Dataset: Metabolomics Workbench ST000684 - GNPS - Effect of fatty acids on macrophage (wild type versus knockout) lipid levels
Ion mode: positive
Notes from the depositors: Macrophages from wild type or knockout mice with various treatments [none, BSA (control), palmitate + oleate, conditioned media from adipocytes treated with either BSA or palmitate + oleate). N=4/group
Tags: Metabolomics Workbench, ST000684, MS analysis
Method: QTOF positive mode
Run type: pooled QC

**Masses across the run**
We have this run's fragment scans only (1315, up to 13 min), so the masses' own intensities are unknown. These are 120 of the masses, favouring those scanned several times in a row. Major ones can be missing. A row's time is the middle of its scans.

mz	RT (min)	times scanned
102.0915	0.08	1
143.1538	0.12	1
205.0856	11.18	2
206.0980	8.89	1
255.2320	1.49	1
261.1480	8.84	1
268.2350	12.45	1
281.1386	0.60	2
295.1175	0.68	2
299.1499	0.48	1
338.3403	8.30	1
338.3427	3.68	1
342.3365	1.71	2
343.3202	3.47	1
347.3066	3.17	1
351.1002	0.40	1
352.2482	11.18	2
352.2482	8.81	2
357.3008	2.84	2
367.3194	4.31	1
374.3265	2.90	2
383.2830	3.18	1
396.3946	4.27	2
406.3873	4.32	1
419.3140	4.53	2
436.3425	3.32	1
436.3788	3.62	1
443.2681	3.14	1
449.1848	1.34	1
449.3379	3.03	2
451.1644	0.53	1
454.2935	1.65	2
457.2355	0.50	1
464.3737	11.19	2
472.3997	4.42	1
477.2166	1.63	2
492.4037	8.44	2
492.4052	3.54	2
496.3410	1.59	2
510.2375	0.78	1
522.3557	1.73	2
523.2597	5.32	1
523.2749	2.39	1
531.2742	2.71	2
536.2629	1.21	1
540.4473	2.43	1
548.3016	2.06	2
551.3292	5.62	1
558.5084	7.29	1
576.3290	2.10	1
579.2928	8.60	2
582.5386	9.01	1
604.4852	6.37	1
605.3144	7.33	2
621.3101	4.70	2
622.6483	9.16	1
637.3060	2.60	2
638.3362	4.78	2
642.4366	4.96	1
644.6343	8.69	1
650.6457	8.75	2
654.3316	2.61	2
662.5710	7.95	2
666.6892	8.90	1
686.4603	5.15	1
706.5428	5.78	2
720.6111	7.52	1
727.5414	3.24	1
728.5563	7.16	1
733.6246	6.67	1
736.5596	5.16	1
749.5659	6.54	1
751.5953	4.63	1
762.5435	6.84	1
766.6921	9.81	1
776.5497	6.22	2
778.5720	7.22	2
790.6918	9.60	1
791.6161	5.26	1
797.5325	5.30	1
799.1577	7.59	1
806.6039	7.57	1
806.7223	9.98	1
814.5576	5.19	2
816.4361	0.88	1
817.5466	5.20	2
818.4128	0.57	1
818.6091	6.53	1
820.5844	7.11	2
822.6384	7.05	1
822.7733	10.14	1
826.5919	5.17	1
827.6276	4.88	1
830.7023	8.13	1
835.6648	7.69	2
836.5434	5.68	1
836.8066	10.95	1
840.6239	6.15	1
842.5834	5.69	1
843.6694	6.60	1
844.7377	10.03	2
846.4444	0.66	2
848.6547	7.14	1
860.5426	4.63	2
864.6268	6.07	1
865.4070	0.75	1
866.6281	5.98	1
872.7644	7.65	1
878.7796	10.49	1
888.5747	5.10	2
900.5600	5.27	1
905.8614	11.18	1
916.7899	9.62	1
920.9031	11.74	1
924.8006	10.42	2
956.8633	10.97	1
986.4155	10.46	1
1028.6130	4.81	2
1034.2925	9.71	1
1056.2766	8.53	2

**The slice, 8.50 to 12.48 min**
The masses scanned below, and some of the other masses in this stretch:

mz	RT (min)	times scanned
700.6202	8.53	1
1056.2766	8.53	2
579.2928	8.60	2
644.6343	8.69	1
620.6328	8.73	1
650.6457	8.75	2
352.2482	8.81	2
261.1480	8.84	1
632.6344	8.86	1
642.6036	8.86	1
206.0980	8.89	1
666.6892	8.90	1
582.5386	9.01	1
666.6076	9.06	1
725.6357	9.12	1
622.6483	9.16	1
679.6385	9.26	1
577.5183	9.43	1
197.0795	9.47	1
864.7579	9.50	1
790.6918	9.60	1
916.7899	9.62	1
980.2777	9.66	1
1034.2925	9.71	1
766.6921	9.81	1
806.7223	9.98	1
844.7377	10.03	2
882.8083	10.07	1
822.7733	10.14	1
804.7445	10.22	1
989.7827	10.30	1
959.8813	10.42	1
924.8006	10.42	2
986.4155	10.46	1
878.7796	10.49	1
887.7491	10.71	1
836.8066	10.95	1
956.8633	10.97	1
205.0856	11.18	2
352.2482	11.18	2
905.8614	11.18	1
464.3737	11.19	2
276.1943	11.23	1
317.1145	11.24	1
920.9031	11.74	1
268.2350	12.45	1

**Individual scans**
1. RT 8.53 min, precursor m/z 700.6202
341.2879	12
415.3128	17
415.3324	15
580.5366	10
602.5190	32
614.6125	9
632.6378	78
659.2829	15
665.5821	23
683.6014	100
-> The ion is C43H83NNaO4+. Another ion of the same compound would help confirm this.

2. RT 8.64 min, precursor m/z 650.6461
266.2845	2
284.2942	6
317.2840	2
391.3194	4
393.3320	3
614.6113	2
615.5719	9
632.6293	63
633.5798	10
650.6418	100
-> C42H84NO3+; most likely C42H83NO3 as [M+H]+. No structure assigned. Estimated probability 0.98.
Peaks:
284.2942 C18H38NO+
632.6293 C42H82NO2+ (loss of H2O)
650.6418 precursor

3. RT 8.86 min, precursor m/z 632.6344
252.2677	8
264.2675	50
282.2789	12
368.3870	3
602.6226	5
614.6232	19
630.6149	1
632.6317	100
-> The ion is C42H82NO2+. Estimated probability 1.00. Class: Sphingolipids.
Peaks:
252.2677 C17H34N+
264.2675 C18H34N+
282.2789 C18H36NO+
368.3870 C24H50NO+
602.6226 C41H80NO+ (loss of CH2O)
614.6232 C42H80NO+ (loss of H2O)
632.6317 precursor

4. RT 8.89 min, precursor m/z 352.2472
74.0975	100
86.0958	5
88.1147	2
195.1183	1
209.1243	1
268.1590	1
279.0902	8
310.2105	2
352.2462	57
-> The ion is C20H34NO4+. Estimated probability 0.97.
Peaks:
74.0975 C4H12N+
86.0958 C5H12N+
352.2462 precursor

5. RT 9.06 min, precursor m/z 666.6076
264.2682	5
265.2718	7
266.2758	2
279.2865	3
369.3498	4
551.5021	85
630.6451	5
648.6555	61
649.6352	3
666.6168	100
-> Reads as inorganic or metal-containing ion. This scan alone may not settle the call. Estimated probability 0.77.

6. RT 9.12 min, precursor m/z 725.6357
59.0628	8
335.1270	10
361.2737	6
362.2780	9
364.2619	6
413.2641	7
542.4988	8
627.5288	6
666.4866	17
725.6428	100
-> Tentative composition C43H85N2O6+. Another ion of the same compound would help confirm this.

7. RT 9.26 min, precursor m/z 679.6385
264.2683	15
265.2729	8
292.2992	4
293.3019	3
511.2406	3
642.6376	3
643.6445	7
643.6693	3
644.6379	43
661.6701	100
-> Reads as inorganic or metal-containing ion. Estimated probability 0.80.

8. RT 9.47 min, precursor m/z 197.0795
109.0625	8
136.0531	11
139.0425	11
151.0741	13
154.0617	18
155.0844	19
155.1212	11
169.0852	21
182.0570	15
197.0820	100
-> Tentative composition C10H13O4+.

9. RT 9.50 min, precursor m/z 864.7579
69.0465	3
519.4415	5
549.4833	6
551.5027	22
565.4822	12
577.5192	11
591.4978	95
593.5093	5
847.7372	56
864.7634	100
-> Tentative composition C53H102NO7+.
Peaks:
519.4415 C33H59O4+
549.4833 C35H65O4+
551.5027 C35H67O4+
565.4822 C35H65O5+
577.5192 C37H69O4+
591.4978 C37H67O5+
593.5093 C37H69O5+
847.7372 C53H99O7+ (loss of NH3)
864.7634 precursor

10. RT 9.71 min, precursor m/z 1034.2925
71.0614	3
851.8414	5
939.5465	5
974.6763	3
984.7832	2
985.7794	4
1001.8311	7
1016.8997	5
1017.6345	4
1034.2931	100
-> Fragments with one fitting formula: 71.0614 C3H7N2+.

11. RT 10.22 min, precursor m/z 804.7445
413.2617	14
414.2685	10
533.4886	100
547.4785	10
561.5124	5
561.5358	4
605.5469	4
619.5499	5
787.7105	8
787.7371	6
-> Tentative composition C51H98NO5+.
Peaks:
533.4886 C35H65O3+
787.7105 C51H95O5+ (loss of NH3)

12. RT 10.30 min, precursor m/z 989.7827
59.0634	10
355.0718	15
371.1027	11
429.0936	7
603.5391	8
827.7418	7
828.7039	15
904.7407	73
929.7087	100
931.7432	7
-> Reads as siloxane background ion. This scan alone may not settle the call. Estimated probability 0.93.

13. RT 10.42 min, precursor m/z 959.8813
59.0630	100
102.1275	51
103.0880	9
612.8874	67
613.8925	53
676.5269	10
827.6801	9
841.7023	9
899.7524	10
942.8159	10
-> Tentative composition C60H115N2O6+. Another ion of the same compound would help confirm this.

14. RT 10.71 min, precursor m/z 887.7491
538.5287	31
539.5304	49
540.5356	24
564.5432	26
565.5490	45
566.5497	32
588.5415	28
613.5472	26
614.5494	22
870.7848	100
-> Tentative composition C57H100NaO5+. Another ion of the same compound would help confirm this.

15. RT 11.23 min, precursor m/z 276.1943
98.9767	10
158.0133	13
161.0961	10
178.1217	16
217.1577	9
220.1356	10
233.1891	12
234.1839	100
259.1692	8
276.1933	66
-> Tentative composition C17H26NO2+. Estimated probability 0.51.
Peaks:
161.0961 C11H13O+ (loss of C6H13NO)
178.1217 C11H16NO+ (loss of C6H10O)
217.1577 C15H21O+ (loss of C2H5NO)
233.1891 C16H25O+ (loss of HNCO)
234.1839 C15H24NO+ (loss of C2H2O)
259.1692 C17H23O2+ (loss of NH3)
276.1933 precursor

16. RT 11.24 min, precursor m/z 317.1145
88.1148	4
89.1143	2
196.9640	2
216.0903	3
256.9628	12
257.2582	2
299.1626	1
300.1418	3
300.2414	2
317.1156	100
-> Tentative composition C16H22KO4+. Another ion of the same compound would help confirm this.

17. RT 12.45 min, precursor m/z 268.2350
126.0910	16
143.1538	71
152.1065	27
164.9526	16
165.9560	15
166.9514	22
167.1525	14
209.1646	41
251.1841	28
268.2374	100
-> Fragments with one fitting formula: 143.1538 C8H19N2+.

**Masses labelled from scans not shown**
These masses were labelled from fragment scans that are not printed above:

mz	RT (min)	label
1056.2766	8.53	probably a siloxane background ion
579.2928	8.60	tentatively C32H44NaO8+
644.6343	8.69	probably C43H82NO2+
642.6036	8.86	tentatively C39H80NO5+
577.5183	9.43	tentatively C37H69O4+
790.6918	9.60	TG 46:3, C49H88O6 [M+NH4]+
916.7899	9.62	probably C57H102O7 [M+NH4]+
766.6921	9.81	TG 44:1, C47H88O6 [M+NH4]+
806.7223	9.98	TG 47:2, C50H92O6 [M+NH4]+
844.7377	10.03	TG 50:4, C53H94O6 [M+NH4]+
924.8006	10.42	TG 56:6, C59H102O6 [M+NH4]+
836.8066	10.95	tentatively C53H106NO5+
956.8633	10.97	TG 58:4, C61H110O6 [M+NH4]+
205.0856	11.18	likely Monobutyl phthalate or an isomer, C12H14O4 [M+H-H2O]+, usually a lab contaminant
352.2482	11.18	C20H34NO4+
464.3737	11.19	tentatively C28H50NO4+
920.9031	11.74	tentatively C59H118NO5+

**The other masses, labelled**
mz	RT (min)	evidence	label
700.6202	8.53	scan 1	probably C43H83NNaO4+
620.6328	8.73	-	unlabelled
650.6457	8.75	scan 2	probably C42H83NO3 [M+H]+
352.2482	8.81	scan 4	C20H34NO4+
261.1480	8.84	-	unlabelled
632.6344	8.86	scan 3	C42H82NO2+
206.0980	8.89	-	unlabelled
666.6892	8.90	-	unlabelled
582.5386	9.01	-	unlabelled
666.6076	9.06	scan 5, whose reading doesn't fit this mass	unlabelled
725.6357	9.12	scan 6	tentatively C43H85N2O6+
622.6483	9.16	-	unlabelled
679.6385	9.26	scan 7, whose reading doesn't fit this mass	unlabelled
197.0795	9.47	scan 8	tentatively C10H13O4+
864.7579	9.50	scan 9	tentatively C53H102NO7+
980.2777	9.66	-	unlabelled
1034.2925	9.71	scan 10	unlabelled
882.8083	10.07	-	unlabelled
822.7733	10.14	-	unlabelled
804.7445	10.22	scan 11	tentatively C51H98NO5+
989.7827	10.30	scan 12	probably a siloxane background ion
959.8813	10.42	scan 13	tentatively C60H115N2O6+
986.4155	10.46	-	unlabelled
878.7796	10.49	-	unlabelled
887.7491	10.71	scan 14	tentatively C57H100NaO5+
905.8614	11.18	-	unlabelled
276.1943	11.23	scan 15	tentatively C17H26NO2+
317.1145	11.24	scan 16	tentatively C16H22KO4+
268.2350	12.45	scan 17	unlabelled